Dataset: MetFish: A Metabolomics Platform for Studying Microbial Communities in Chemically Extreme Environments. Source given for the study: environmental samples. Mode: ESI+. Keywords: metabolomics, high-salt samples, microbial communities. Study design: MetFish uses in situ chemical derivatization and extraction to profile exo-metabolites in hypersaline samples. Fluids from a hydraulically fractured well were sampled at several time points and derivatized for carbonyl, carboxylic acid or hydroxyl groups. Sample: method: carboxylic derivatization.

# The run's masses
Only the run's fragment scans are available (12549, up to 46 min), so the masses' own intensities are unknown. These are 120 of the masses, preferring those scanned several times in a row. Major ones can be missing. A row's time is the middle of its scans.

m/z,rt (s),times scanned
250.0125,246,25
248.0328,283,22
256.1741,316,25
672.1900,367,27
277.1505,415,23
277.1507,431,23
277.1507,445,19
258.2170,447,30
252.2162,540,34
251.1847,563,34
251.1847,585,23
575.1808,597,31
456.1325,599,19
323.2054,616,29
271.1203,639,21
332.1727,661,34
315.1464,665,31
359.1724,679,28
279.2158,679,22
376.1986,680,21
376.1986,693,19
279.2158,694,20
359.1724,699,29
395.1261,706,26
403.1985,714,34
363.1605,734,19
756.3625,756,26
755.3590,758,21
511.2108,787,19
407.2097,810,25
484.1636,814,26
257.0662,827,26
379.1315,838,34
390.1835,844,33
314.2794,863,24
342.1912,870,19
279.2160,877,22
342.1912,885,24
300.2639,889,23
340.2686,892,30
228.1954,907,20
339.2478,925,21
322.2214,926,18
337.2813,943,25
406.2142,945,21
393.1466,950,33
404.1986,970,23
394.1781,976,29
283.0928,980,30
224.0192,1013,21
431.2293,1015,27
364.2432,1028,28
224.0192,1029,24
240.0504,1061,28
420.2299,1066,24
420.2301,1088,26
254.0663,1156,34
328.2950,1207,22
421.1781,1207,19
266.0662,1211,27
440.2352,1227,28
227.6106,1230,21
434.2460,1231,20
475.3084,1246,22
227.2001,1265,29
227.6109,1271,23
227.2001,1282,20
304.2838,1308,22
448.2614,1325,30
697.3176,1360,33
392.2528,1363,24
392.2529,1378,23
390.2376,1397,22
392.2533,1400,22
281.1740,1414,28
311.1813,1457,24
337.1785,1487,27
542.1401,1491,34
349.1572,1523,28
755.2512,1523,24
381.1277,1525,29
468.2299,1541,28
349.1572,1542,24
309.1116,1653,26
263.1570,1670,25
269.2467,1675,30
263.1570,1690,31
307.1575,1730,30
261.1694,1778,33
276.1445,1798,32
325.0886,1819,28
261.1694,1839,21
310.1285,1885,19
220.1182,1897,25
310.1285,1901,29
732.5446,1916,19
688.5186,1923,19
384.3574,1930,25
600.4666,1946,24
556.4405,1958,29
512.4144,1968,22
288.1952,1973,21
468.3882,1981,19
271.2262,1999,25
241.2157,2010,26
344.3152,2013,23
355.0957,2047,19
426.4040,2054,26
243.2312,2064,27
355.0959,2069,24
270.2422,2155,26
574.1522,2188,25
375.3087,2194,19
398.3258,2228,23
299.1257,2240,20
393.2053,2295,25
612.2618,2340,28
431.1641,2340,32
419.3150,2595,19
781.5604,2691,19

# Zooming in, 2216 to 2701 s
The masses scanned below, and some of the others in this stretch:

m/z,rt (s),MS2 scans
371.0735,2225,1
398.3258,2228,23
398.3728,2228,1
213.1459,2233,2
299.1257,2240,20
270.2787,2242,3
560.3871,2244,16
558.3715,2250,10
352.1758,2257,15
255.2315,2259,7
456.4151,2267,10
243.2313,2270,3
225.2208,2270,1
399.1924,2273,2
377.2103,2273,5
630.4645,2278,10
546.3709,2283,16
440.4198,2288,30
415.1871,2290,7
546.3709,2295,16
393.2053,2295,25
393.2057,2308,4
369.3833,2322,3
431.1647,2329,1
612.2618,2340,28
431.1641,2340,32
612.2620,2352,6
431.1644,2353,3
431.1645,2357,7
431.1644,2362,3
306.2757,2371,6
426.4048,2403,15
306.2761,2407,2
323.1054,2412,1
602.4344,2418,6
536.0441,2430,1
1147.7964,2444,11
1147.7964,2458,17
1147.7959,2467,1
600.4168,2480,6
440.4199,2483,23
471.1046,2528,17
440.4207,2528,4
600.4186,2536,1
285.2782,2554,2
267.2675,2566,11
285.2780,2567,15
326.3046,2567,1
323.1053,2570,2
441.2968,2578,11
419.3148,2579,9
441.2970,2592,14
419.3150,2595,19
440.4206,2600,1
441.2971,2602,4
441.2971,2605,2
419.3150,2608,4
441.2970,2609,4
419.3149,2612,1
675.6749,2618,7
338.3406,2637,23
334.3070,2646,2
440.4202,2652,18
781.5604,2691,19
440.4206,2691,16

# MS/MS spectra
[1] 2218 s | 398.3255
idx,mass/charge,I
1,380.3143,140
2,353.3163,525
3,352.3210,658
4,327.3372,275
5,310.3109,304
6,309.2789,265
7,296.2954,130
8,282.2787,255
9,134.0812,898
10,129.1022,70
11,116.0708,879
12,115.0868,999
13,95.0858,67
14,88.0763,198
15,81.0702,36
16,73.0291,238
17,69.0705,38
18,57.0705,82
The ion is C23H44NO4+. Class: Fatty Acyls.
Annotated peaks: m/z 57.0705 C4H9+ | m/z 73.0291 C3H5O2+ | m/z 88.0763 C4H10NO+ | m/z 95.0858 C7H11+ | m/z 116.0708 C5H10NO2+ | m/z 134.0812 C5H12NO3+ | m/z 282.2787 C18H36NO+ (loss of C5H8O3) | m/z 296.2954 C19H38NO+ (loss of C4H6O3) | m/z 309.2789 C20H37O2+ (loss of C3H7NO2) | m/z 310.3109 C20H40NO+ (loss of C3H4O3) | m/z 352.3210 C22H42NO2+ (loss of CH2O2)

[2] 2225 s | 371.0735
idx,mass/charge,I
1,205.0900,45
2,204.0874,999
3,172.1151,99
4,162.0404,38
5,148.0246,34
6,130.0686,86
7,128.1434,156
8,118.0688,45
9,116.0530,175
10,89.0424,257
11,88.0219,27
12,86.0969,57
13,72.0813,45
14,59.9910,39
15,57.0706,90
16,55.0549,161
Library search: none. No confident formula. By mass alone: 128.1434 C8H18N+, 86.0969 C5H12N+, 57.0706 C4H9+, 55.0549 C4H7+.

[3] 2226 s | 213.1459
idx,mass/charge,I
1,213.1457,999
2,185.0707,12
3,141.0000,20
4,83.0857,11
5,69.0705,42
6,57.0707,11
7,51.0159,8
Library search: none. No confident formula. By mass alone: 57.0707 C4H9+.

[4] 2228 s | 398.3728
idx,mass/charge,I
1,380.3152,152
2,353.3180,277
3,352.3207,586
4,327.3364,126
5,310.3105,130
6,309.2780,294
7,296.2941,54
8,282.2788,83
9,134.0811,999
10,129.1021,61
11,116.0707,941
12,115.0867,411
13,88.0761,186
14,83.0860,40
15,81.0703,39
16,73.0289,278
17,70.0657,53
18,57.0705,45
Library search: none. No confident formula. Losses from the precursor: C2H7N to 353.3180. By mass alone: 134.0811 C5H12NO3+, 116.0707 C5H10NO2+, 115.0867 C5H11N2O+, 88.0761 C4H10NO+, 73.0289 C3H5O2+, 70.0657 C4H8N+.

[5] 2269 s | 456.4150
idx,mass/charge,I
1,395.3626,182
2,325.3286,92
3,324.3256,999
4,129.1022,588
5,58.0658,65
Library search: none. Tentative formulas, best first: C26H54N3O3+ 0.37. By mass alone: 58.0658 C3H8N+.

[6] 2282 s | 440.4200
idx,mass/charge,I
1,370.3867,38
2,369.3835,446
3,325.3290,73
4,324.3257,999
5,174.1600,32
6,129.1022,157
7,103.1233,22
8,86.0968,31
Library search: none. Tentative formulas, best first: C26H54N3O2+ 0.81. The first would be C26H53N3O2 as [M+H]+. Under C26H54N3O2+: assigned product ions: 369.3835 C23H49N2O+, 324.3257 C21H42NO+, 129.1022 C6H13N2O+.

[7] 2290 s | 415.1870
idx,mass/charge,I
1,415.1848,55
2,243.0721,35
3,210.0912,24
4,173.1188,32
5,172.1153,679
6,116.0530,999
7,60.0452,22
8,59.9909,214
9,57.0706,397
Likely formula C18H36N2OS3 ([M+Na]+, ion C18H36N2NaOS3+). Another ion of the same compound would help confirm this.
Annotated peaks: m/z 57.0706 C4H9+ | m/z 59.9909 CH2NS+ | m/z 116.0530 C5H10NS+ | m/z 172.1153 C9H18NS+ | m/z 415.1848 C18H36N2NaOS3+ (precursor)

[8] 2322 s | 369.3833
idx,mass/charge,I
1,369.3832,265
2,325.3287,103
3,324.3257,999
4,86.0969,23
[M+H]+ of C23H48N2O; probably Stearamidopropyl dimethylamine, CCCCCCCCCCCCCCCCCC(=O)NCCCN(C)C or a near isomer. Class: Fatty Acyls.
Annotated peaks: m/z 324.3257 C21H42NO+ (loss of C2H7N) | m/z 369.3832 C23H49N2O+ (precursor)

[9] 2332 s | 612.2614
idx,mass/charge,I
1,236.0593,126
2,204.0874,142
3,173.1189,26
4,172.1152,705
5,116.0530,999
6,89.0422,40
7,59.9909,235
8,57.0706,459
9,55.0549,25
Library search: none. Tentative formulas, best first: C33H42NO8S+ 0.56. The first would be C33H41NO8S as [M+H]+. Under C33H42NO8S+: peaks explained: 236.0593 C8H14NO5S+, 204.0874 C8H14NO5+, 172.1152 C9H18NS+, 116.0530 C5H10NS+, 59.9909 CH2NS+, 57.0706 C4H9+.

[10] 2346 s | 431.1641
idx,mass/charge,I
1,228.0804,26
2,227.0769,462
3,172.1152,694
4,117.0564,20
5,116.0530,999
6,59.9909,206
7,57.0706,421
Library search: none. Tentative formulas, best first: C22H27N2O5S+ 0.11. By mass alone: 57.0706 C4H9+.

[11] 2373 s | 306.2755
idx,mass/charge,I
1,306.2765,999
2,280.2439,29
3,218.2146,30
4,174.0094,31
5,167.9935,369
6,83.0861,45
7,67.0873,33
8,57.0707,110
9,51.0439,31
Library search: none. No confident formula. By mass alone: 83.0861 C6H11+, 57.0707 C4H9+.

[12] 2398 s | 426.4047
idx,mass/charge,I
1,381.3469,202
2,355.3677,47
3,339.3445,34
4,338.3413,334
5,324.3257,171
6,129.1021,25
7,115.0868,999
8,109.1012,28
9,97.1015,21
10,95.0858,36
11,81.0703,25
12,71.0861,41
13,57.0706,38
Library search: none. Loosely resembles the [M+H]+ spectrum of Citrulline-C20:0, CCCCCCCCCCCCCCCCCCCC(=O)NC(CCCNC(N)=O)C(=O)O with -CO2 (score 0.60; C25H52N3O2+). Tentative formulas, best first: C25H52N3O2+ 0.26. By mass alone: 115.0868 C5H11N2O+.

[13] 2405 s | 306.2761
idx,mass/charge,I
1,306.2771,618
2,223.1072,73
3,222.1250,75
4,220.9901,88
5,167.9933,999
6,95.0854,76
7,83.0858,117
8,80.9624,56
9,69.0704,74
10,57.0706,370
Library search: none. No confident formula. By mass alone: 95.0854 C7H11+, 83.0858 C6H11+, 69.0704 C5H9+, 57.0706 C4H9+.

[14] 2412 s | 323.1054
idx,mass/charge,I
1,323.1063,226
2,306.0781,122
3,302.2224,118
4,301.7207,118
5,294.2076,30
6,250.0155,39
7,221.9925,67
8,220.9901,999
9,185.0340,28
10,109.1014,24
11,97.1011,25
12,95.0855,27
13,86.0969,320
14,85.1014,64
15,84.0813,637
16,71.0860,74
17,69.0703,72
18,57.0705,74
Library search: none. Tentative formulas, best first: C15H19N2O4S+ 0.83; C18H16ClN4+ 0.14. The first would be C15H18N2O4S as [M+H]+. Under C15H19N2O4S+: assigned product ions: 86.0969 C5H12N+, 85.1014 C6H13+, 84.0813 C5H10N+, 71.0860 C5H11+, 69.0703 C5H9+, 57.0705 C4H9+.

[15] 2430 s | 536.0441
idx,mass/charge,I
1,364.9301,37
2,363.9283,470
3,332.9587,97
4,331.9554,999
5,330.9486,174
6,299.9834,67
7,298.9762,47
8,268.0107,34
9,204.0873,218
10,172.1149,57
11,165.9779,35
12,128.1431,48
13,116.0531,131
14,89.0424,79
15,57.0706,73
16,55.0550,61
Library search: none. No confident formula. By mass alone: 57.0706 C4H9+, 55.0550 C4H7+.

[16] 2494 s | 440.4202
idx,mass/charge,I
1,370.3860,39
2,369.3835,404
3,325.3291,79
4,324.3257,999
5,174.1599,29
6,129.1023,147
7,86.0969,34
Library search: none. Tentative formulas, best first: C26H54N3O2+ 0.81. The first would be C26H53N3O2 as [M+H]+. Under C26H54N3O2+: fragments: 369.3835 C23H49N2O+, 324.3257 C21H42NO+, 129.1023 C6H13N2O+.

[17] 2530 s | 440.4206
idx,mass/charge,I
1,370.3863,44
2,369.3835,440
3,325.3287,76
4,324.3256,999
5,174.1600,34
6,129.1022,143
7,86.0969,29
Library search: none. Tentative formulas, best first: C26H54N3O2+ 0.69. The first would be C26H53N3O2 as [M+H]+. Under C26H54N3O2+: fragments: 369.3835 C23H49N2O+, 324.3256 C21H42NO+, 129.1022 C6H13N2O+.

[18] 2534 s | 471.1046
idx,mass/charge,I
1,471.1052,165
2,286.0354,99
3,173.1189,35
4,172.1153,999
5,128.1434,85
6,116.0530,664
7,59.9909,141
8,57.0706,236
Likely aluminium adduct ion: AlC17H25O12Na+.

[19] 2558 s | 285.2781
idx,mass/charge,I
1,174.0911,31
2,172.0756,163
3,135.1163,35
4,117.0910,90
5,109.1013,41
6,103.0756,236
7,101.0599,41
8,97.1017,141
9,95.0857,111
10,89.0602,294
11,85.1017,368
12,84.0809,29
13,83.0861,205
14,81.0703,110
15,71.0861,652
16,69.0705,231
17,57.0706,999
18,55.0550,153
Tentatively stearic acid, CCCCCCCCCCCCCCCCCC(=O)O or a related isomer (C18H36O2, [M+H]+). Class: Fatty Acyls.
Annotated peaks: m/z 55.0550 C4H7+ | m/z 57.0706 C4H9+ | m/z 69.0705 C5H9+ | m/z 71.0861 C5H11+ | m/z 81.0703 C6H9+ | m/z 83.0861 C6H11+ | m/z 85.1017 C6H13+ | m/z 95.0857 C7H11+ | m/z 97.1017 C7H13+ (loss of C11H24O2) | m/z 101.0599 C5H9O2+ (loss of C13H28) | m/z 103.0756 C5H11O2+ (loss of C13H26) | m/z 109.1013 C8H13+ | m/z 117.0910 C6H13O2+ (loss of C12H24)

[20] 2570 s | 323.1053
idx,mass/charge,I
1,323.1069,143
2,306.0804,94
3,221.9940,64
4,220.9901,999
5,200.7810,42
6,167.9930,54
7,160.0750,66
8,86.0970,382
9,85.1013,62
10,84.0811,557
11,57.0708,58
Best ion formula, uncertain: C15H19N2O4S+.
Annotated peaks: m/z 57.0708 C4H9+ | m/z 84.0811 C5H10N+ | m/z 85.1013 C6H13+ | m/z 86.0970 C5H12N+ | m/z 306.0804 C15H16NO4S+ (loss of NH3) | m/z 323.1069 C15H19N2O4S+ (precursor)

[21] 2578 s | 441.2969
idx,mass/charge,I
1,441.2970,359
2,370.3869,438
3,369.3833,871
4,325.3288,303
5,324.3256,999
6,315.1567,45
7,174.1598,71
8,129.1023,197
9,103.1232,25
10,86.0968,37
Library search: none. No confident formula. By mass alone: 174.1598 C8H20N3O+, 129.1023 C6H13N2O+.

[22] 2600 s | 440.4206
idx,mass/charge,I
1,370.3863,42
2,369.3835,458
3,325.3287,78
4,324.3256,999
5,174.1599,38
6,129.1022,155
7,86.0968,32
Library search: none. Tentative formulas, best first: C26H54N3O2+ 0.68. The first would be C26H53N3O2 as [M+H]+. Under C26H54N3O2+: fragments: 369.3835 C23H49N2O+, 324.3256 C21H42NO+, 129.1022 C6H13N2O+.

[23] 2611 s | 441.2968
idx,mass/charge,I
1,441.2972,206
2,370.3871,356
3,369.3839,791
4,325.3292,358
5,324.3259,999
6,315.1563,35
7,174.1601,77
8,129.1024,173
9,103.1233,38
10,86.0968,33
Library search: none. No confident formula. By mass alone: 174.1601 C8H20N3O+, 129.1024 C6H13N2O+.

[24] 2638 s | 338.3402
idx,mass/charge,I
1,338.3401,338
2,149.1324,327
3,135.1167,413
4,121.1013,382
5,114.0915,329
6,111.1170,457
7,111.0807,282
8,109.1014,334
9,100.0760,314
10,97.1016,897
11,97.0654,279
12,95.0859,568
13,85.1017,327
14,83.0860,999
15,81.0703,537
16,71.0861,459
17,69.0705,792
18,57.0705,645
Likely formula C22H43NO ([M+H]+, ion C22H44NO+). Class: Fatty Acyls.
Annotated peaks: m/z 57.0705 C4H9+ | m/z 69.0705 C5H9+ | m/z 71.0861 C5H11+ | m/z 81.0703 C6H9+ | m/z 83.0860 C6H11+ | m/z 85.1017 C6H13+ | m/z 95.0859 C7H11+ | m/z 97.0654 C6H9O+ | m/z 97.1016 C7H13+ | m/z 100.0760 C5H10NO+ | m/z 109.1014 C8H13+ | m/z 111.0807 C7H11O+ | m/z 111.1170 C8H15+ | m/z 114.0915 C6H12NO+ | m/z 121.1013 C9H13+ | m/z 135.1167 C10H15+ | m/z 149.1324 C11H17+ | m/z 338.3401 C22H44NO+ (precursor)

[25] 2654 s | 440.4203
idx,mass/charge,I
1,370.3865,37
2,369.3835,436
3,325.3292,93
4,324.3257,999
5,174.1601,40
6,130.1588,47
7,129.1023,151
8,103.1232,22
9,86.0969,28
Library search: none. Tentative formulas, best first: C26H54N3O2+ 0.81. The first would be C26H53N3O2 as [M+H]+. Under C26H54N3O2+: fragment formulas: 369.3835 C23H49N2O+, 324.3257 C21H42NO+, 130.1588 C8H20N+, 129.1023 C6H13N2O+.

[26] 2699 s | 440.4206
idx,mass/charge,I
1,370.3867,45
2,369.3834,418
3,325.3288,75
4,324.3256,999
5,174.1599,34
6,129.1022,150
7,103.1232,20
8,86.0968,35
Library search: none. Tentative formulas, best first: C26H54N3O2+ 0.69. The first would be C26H53N3O2 as [M+H]+. Under C26H54N3O2+: assigned ions: 369.3834 C23H49N2O+, 324.3256 C21H42NO+, 129.1022 C6H13N2O+.

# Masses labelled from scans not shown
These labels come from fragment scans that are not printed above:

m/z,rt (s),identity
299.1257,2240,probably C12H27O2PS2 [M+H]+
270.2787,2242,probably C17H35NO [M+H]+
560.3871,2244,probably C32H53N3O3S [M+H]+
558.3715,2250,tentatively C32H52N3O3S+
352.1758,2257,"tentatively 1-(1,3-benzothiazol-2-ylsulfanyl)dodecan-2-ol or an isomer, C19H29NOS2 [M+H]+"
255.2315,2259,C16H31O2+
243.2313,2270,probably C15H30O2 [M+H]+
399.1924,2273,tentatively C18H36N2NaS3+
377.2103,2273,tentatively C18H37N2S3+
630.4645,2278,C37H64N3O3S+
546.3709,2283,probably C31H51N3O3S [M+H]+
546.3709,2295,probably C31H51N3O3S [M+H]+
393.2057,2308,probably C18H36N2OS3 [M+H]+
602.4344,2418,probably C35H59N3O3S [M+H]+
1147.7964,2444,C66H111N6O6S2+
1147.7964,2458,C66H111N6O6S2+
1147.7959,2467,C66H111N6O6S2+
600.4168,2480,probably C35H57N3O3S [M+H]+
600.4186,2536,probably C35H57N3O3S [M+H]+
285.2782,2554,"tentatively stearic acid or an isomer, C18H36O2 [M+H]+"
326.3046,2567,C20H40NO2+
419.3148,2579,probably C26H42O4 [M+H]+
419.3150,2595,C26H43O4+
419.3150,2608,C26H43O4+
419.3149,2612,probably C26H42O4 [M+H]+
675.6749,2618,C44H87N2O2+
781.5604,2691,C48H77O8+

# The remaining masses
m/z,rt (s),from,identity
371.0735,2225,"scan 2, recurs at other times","unassigned (perhaps background, or a peak's tail)"
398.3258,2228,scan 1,C23H44NO4+
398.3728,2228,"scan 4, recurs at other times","unassigned (perhaps background, or a peak's tail)"
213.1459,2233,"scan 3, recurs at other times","unassigned (perhaps background, or a peak's tail)"
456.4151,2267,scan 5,unassigned
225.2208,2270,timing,probably [M+H-H2O]+ of the molecule that gives 243.2313 (C15H30O2)
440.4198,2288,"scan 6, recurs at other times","unassigned (perhaps background, or a peak's tail)"
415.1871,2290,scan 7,probably C18H36N2OS3 [M+Na]+
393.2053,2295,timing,probably [M+H]+ of the molecule that gives 415.1871 (C18H36N2OS3)
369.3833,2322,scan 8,"likely Stearamidopropyl dimethylamine or an isomer, C23H48N2O [M+H]+, usually a lab contaminant"
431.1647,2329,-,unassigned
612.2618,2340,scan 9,unassigned
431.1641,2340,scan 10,unassigned
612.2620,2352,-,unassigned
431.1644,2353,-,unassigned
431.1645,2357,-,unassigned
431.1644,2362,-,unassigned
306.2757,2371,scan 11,unassigned
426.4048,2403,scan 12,unassigned
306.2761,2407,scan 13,unassigned
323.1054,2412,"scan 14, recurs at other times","unassigned (perhaps background, or a peak's tail)"
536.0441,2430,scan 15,unassigned
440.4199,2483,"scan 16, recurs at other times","unassigned (perhaps background, or a peak's tail)"
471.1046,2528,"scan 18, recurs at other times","probably an aluminium adduct ion (perhaps background, or a peak's tail)"
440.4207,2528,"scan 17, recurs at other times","unassigned (perhaps background, or a peak's tail)"
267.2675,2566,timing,probably [M+H-H2O]+ of the molecule that gives 285.2780 (tentatively stearic acid or an isomer)
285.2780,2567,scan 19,"tentatively stearic acid or an isomer, C18H36O2 [M+H]+"
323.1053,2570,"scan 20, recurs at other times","tentatively C15H19N2O4S+ (perhaps background, or a peak's tail)"
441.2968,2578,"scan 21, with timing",probably [M+Na]+ of the molecule that gives 419.3148 (C26H42O4)
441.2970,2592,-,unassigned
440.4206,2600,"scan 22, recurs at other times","unassigned (perhaps background, or a peak's tail)"
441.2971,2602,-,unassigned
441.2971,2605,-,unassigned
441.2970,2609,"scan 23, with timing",probably [M+Na]+ of the molecule that gives 419.3149 (C26H42O4)
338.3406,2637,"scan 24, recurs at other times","probably C22H43NO [M+H]+ (perhaps background, or a peak's tail)"
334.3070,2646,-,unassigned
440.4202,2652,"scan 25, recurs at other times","unassigned (perhaps background, or a peak's tail)"
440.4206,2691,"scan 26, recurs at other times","unassigned (perhaps background, or a peak's tail)"

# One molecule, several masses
- At 2270 s, 2 masses probably come from one molecule, C15H30O2: 243.2313 [M+H]+ and 225.2208 [M+H-H2O]+.
- At 2290 s, 2 masses probably come from one molecule, C18H36N2OS3: 415.1871 [M+Na]+ and 393.2053 [M+H]+.
- At 2567 s, 2 masses probably come from one molecule, tentatively stearic acid or an isomer (C18H36O2): 285.2780 [M+H]+ and 267.2675 [M+H-H2O]+.
- At 2579 s, 2 masses probably come from one molecule, C26H42O4: 419.3148 [M+H]+ and 441.2968 [M+Na]+.
- At 2612 s, 2 masses probably come from one molecule, C26H42O4: 419.3149 [M+H]+ and 441.2970 [M+Na]+.